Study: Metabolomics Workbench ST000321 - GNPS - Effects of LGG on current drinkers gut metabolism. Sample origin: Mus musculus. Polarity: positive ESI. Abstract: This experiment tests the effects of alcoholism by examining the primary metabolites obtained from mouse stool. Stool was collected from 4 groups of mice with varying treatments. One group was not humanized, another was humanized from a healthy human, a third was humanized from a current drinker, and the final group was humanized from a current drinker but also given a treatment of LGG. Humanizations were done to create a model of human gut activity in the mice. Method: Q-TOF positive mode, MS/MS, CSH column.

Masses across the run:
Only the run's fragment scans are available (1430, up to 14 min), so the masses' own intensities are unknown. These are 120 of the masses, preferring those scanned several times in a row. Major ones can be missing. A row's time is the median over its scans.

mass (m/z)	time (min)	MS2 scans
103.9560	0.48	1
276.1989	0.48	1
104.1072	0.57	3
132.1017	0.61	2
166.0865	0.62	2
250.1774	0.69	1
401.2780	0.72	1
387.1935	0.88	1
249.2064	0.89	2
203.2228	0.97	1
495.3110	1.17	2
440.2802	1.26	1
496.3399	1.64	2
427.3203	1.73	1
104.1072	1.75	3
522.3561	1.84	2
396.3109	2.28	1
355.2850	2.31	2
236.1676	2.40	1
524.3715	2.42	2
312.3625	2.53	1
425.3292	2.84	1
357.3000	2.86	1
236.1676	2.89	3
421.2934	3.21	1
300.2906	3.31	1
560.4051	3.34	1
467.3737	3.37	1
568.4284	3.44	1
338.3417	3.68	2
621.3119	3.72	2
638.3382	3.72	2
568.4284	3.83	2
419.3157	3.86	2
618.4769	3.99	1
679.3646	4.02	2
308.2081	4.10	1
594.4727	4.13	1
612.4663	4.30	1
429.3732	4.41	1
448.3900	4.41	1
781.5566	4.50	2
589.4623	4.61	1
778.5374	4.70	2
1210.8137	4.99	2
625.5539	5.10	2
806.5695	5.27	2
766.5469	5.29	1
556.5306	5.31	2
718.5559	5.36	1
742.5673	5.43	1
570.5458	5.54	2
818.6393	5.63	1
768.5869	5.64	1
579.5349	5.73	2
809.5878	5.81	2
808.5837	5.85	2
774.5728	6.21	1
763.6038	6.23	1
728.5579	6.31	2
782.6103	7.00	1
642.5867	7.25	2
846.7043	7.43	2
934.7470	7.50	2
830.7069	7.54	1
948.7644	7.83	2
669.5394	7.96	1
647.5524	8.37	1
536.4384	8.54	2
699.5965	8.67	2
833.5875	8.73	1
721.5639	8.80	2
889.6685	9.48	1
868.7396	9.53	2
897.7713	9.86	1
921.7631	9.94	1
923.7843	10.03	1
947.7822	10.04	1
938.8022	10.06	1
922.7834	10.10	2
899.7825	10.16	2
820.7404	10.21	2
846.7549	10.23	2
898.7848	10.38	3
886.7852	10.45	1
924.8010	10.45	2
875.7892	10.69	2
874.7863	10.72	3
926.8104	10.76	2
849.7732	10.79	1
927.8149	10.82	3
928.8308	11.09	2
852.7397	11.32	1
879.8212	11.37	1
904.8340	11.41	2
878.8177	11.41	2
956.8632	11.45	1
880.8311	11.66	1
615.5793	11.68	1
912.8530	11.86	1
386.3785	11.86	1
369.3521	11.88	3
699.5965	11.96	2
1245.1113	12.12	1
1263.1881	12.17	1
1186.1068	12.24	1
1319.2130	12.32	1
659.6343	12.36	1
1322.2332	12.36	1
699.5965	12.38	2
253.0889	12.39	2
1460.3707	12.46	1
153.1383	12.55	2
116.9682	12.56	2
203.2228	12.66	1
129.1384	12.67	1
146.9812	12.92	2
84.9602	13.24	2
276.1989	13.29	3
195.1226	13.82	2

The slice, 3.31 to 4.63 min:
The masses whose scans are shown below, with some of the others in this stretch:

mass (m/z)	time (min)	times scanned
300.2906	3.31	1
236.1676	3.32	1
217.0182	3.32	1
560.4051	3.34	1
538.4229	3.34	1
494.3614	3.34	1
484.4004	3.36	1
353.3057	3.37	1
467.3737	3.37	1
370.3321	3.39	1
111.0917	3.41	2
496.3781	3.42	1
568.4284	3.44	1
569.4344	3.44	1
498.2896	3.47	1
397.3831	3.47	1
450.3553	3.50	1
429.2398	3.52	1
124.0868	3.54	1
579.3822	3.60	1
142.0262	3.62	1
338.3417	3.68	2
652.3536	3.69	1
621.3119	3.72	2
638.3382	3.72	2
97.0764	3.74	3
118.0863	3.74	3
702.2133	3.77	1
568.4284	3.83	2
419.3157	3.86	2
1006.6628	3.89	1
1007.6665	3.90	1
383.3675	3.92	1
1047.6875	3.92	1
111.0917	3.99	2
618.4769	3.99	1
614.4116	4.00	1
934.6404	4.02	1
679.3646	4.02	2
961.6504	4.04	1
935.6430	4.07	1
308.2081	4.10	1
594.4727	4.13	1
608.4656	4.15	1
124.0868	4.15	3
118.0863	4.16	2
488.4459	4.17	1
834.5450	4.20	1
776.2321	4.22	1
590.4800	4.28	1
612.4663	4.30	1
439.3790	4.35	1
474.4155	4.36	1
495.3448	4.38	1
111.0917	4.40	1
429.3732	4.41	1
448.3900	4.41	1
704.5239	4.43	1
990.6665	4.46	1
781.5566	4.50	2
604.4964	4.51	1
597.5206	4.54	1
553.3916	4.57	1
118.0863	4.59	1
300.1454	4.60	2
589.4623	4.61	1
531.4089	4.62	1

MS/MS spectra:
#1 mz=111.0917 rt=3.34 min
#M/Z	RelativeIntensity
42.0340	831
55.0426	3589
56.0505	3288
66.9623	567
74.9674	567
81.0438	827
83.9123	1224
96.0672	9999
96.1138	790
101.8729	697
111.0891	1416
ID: The ion is C6H11N2+. A better scan would help confirm this.
Peak assignments:
- 42.0340: C2H4N+ loss of C4H7N
- 81.0438: C4H5N2+ loss of C2H6

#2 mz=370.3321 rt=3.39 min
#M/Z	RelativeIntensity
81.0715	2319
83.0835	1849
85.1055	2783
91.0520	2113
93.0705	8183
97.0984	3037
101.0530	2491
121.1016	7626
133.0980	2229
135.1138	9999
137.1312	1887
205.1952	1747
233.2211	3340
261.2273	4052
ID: Ion formula probably C22H44NO3+. Much of the strong signal is not assigned to this ion.

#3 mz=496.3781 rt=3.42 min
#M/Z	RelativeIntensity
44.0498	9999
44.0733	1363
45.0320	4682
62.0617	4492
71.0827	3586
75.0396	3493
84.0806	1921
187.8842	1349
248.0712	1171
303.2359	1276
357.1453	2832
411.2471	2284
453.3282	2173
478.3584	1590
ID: Fragments with one fitting formula: 84.0806 C5H10N+, 44.0498 C2H6N+. Possible markers: 84.0806 (lysine or pipecolate immonium).

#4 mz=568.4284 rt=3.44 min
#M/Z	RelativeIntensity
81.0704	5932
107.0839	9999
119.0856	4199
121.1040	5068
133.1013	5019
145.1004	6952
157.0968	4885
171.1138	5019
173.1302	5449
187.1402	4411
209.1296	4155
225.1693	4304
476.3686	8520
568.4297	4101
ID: Fragments with one fitting formula: 157.0968 C7H13N2O2+, 145.1004 C11H13+.

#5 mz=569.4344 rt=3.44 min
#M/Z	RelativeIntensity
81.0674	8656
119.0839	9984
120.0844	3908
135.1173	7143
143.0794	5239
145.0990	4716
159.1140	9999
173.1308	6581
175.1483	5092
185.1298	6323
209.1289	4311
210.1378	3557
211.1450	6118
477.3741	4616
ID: Ion formula probably C40H57O2+. Much of the strong signal is not assigned to this ion.

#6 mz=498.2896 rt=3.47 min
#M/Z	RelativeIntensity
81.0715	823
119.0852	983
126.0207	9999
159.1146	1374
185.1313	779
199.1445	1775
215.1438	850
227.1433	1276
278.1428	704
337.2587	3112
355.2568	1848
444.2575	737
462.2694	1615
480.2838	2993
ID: C26H44NO6S+; most likely C26H43NO6S as [M+H]+. No structure assigned. Likely class: Steroids and steroid derivatives.
Peak assignments:
- 119.0852: C9H11+
- 126.0207: C2H8NO3S+
- 185.1313: C14H17+
- 337.2587: C20H35NO3+•

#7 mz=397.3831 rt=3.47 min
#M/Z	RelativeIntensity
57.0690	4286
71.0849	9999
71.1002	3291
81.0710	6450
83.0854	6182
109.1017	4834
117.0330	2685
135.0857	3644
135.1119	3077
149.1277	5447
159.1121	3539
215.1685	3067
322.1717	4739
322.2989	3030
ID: Ion formula probably C29H49+.

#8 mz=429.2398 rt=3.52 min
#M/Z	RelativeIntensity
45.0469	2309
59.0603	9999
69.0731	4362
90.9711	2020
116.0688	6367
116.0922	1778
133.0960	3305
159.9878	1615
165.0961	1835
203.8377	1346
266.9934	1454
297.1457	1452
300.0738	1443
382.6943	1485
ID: Fragments with one fitting formula: 133.0960 C5H13N2O2+, 59.0603 C2H7N2+.

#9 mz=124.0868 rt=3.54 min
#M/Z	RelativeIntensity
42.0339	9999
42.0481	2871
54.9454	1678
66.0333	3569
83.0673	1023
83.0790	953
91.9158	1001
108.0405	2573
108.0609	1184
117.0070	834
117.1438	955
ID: C6H10N3+; most likely C6H9N3 as [M+H]+. No structure assigned.
Possible structures for C6H9N3 [M+H]+ (probability):
- 2-amino-4,6-dimethylpyrimidine, Cc1cc(C)nc(N)n1 31%
- 2,5-dimethylpyrimidin-4-amine, Cc1ncc(C)c(N)n1 10%
- none of these 59%
Peak assignments:
- 42.0339: C2H4N+ loss of C4H6N2
- 66.0333: C4H4N+ loss of C2H6N2

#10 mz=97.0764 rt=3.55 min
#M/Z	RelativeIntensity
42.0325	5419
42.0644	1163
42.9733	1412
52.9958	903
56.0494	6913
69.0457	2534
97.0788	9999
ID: Precursor loses C2H4 to 69.0457. Fragments with one fitting formula: 56.0494 C3H6N+.

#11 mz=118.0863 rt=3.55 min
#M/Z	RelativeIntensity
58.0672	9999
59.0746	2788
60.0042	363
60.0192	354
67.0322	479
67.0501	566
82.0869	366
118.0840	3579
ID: The ion is C5H12NO2+. Much of the strong signal is not assigned to this ion.

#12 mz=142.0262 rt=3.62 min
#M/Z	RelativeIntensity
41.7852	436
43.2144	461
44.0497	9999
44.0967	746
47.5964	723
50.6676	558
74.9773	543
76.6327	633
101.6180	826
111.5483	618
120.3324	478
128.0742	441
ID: Tentatively Ethanolamine phosphate, NCCOP(=O)(O)O (C2H8NO4P, [M+H]+).
Possible structures for C2H8NO4P [M+H]+ (probability):
- Ethanolamine phosphate, NCCOP(=O)(O)O 68%
- none of these 32%
Peak assignments:
- 44.0497: C2H6N+ loss of H3PO4

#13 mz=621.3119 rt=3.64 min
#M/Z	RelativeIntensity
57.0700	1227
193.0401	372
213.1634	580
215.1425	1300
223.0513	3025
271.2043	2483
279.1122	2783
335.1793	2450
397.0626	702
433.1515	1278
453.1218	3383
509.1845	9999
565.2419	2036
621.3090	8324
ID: C33H51O7P2+; most likely C33H50O7P2 as [M+H]+. No structure assigned. Likely class: Benzene and substituted derivatives.
Peak assignments:
- 57.0700: C4H9+
- 213.1634: C16H21+
- 215.1425: C15H19O+
- 223.0513: C11H12O3P+
- 271.2043: C19H27O+
- 279.1122: C15H20O3P+
- 433.1515: C19H31O7P2+ loss of C14H20
- 453.1218: C21H27O7P2+ loss of C12H24
- 509.1845: C25H35O7P2+ loss of C8H16
- 621.3090: C33H51O7P2+ precursor

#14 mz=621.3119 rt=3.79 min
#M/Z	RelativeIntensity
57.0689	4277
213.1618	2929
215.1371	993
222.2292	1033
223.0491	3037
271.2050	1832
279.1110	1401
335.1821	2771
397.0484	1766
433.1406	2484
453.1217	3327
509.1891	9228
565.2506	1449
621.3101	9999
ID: The ion is C33H51O7P2+. A better scan would help confirm this.

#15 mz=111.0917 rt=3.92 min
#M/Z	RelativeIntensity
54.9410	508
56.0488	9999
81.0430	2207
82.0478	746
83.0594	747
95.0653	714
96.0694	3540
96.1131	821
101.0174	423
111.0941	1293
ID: The ion is C6H11N2+. Likely class: Azoles.
Peak assignments:
- 56.0488: C3H6N+ loss of C3H5N
- 83.0594: C4H7N2+ loss of C2H4

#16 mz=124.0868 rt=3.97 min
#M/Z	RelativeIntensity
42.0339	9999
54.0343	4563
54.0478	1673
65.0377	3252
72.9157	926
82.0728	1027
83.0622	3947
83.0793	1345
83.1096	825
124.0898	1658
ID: The ion is C6H10N3+. Likely class: Organonitrogen compounds.
Peak assignments:
- 42.0339: C2H4N+ loss of C4H6N2
- 54.0343: C3H4N+ loss of C3H6N2
- 65.0377: C5H5+ loss of CH5N3

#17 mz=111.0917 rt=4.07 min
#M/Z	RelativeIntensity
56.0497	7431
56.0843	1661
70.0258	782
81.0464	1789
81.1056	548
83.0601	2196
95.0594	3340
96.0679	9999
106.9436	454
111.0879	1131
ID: The ion is C6H11N2+. Likely class: Azoles.
Peak assignments:
- 56.0497: C3H6N+ loss of C3H5N
- 83.0601: C4H7N2+ loss of C2H4
- 95.0594: C5H7N2+ loss of CH4

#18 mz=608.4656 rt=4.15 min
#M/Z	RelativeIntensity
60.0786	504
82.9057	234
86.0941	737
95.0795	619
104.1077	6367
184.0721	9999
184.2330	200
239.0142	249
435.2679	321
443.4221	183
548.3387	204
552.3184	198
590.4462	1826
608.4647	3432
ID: lysophosphatidylcholine; LPC 24:0; C32H66NO7P; [M+H]+.
Peak assignments:
- 184.0721: C5H15NO4P+
- 608.4647: C32H67NO7P+ precursor

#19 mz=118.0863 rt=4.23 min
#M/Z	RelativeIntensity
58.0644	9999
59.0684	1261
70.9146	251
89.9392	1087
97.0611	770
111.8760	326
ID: The ion is C5H12NO2+.
Peak assignments:
- 58.0644: C3H8N+ loss of C2H4O2

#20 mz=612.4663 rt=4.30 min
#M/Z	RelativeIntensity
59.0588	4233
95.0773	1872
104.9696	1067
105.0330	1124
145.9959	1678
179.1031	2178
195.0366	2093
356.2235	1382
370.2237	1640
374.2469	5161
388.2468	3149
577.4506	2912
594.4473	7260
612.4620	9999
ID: Ion formula probably C35H66NO5S+.

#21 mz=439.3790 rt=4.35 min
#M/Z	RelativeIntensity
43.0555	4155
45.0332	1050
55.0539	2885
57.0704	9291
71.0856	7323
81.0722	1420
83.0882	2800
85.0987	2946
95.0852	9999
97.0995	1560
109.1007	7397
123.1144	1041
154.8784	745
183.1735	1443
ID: C27H51O4+; most likely C27H52O5 as [M+H-H2O]+. No structure assigned. Likely class: Glycerolipids.
Peak assignments:
- 45.0332: C2H5O+
- 55.0539: C4H7+
- 57.0704: C4H9+
- 71.0856: C5H11+
- 95.0852: C7H11+
- 109.1007: C8H13+
- 183.1735: C12H23O+

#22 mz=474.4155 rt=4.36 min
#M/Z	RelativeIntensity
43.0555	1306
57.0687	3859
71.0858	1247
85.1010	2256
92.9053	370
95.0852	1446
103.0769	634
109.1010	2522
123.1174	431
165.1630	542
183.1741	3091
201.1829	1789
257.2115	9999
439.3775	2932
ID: Appears at about the same time as scan 21, and together they fit one molecule, C27H52O5, as [M+H-H2O]+ there and [M+NH4]+ here. Level 3: DG 12:0_12:0 | C27H52O5 | [M+NH4]+.
Peak assignments:
- 57.0687: C4H9+
- 71.0858: C5H11+
- 85.1010: C6H13+
- 95.0852: C7H11+
- 109.1010: C8H13+
- 165.1630: C12H21+
- 183.1741: C12H23O+
- 439.3775: C27H51O4+ loss of H2O + NH3

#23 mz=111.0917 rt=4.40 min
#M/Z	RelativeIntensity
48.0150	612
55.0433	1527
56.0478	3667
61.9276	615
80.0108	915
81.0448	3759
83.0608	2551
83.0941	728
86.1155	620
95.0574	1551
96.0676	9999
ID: The ion is C6H11N2+. Likely class: Azoles.
Peak assignments:
- 81.0448: C4H5N2+ loss of C2H6
- 83.0608: C4H7N2+ loss of C2H4

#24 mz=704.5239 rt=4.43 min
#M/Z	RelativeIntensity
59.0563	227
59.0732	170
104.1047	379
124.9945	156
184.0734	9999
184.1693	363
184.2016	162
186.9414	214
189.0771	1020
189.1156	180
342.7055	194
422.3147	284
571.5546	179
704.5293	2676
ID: PC 30:1, C38H74NO8P, [M+H]+; phosphatidylcholine by its class-specific fragments.
Peak assignments:
- 184.0734: C5H15NO4P+
- 189.0771: C11H11NO2+•

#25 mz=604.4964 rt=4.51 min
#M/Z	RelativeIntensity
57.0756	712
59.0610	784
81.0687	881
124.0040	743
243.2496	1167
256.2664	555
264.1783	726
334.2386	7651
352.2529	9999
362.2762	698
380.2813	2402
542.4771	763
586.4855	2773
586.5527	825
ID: Ion formula probably C34H70NO5S+. Likely class: Fatty Acyls.
Peak assignments:
- 81.0687: C6H9+
- 264.1783: C12H26NO5+
- 334.2386: C17H36NO3S+
- 380.2813: C19H42NO4S+
- 542.4771: C32H64NO5+ loss of C2H6S
- 586.4855: C34H68NO4S+ loss of H2O

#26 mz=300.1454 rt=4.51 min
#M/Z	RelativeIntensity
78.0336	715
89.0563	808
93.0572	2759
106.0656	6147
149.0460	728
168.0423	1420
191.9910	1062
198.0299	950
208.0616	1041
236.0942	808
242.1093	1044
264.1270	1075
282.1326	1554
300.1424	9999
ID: Precursor loses H2O to 282.1326. Fragments with one fitting formula: 78.0336 C5H4N+.

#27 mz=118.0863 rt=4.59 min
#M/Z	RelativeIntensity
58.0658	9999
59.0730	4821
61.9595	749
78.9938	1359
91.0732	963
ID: The ion is C5H12NO2+. Likely class: Carboxylic acids and derivatives.
Peak assignments:
- 58.0658: C3H8N+ loss of C2H4O2

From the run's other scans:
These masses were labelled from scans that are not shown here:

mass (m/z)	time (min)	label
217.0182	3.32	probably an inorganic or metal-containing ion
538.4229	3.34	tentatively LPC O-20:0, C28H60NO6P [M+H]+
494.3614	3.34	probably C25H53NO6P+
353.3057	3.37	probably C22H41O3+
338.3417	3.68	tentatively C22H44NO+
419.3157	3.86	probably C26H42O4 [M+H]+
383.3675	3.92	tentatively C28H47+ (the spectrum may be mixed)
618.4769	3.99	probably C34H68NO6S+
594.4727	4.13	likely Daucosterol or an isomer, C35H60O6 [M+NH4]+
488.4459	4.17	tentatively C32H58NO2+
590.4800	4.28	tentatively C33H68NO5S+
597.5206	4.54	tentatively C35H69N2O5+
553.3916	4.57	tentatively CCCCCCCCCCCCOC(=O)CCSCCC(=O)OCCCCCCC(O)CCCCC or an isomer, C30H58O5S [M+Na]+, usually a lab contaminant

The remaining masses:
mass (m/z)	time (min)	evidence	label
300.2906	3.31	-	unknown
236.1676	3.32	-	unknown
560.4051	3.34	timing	probably [M+Na]+ of the molecule that gives 538.4229 (tentatively LPC O-20:0)
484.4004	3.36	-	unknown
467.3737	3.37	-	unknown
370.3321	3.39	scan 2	tentatively C22H44NO3+ (the spectrum may be mixed)
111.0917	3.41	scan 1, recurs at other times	probably C6H11N2+ (perhaps background, or a peak's tail)
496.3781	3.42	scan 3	unknown
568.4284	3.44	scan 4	unknown
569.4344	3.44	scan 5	tentatively C40H57O2+ (the spectrum may be mixed)
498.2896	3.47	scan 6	probably C26H43NO6S [M+H]+
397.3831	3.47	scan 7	tentatively C29H49+
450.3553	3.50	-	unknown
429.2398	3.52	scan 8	unknown
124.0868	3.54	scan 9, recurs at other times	probably C6H9N3 [M+H]+ (perhaps background, or a peak's tail)
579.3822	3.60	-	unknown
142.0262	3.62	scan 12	tentatively Ethanolamine phosphate, C2H8NO4P [M+H]+
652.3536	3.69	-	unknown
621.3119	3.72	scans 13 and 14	probably C33H50O7P2 [M+H]+
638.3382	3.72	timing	probably [M+NH4]+ of the molecule that gives 621.3119 (C33H50O7P2)
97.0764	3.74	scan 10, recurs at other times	unknown (perhaps background, or a peak's tail)
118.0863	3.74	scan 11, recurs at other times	probably C5H12NO2+ (the spectrum may be mixed) (perhaps background, or a peak's tail)
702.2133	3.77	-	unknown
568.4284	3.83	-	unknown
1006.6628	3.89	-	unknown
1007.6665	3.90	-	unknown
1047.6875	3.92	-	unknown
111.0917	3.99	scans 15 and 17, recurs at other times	C6H11N2+ (perhaps background, or a peak's tail)
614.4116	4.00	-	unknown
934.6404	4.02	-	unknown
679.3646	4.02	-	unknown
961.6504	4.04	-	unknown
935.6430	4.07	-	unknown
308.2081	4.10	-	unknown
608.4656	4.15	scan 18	LPC 24:0, C32H66NO7P [M+H]+
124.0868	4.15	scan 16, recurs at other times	C6H10N3+ (perhaps background, or a peak's tail)
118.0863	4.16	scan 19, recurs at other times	C5H12NO2+ (perhaps background, or a peak's tail)
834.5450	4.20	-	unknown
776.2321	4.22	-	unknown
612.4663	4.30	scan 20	tentatively C35H66NO5S+
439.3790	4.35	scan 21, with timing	probably [M+H-H2O]+ of the molecule that gives 474.4155 (DG 12:0_12:0)
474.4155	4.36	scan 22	DG 12:0_12:0, C27H52O5 [M+NH4]+
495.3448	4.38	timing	probably [M+K]+ of the molecule that gives 474.4155 (DG 12:0_12:0)
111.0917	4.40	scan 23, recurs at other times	C6H11N2+ (perhaps background, or a peak's tail)
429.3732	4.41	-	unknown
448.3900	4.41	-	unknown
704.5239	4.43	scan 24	PC 30:1, C38H74NO8P [M+H]+
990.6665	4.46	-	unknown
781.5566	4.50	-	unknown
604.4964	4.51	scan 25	tentatively C34H70NO5S+
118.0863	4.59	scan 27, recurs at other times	C5H12NO2+ (perhaps background, or a peak's tail)
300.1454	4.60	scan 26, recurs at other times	unknown (perhaps background, or a peak's tail)
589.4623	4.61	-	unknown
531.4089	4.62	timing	probably [M+H]+ of the molecule that gives 553.3916 (tentatively CCCCCCCCCCCCOC(=O)CCSCCC(=O)OCCCCCCC(O)CCCCC or an isomer), usually a lab contaminant

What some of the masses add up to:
- At 3.34 min, 2 masses probably come from one molecule, tentatively LPC O-20:0 (C28H60NO6P): 538.4229 [M+H]+ and 560.4051 [M+Na]+.
- At 3.72 min, 2 masses probably come from one molecule, C33H50O7P2: 621.3119 [M+H]+ and 638.3382 [M+NH4]+.
- At 4.36 min, 3 masses probably come from one molecule, DG 12:0_12:0 (C27H52O5): 474.4155 [M+NH4]+, 495.3448 [M+K]+ and 439.3790 [M+H-H2O]+.
- At 4.57 min, 2 masses probably come from one molecule, tentatively CCCCCCCCCCCCOC(=O)CCSCCC(=O)OCCCCCCC(O)CCCCC or an isomer (C30H58O5S), usually a lab contaminant: 553.3916 [M+Na]+ and 531.4089 [M+H]+.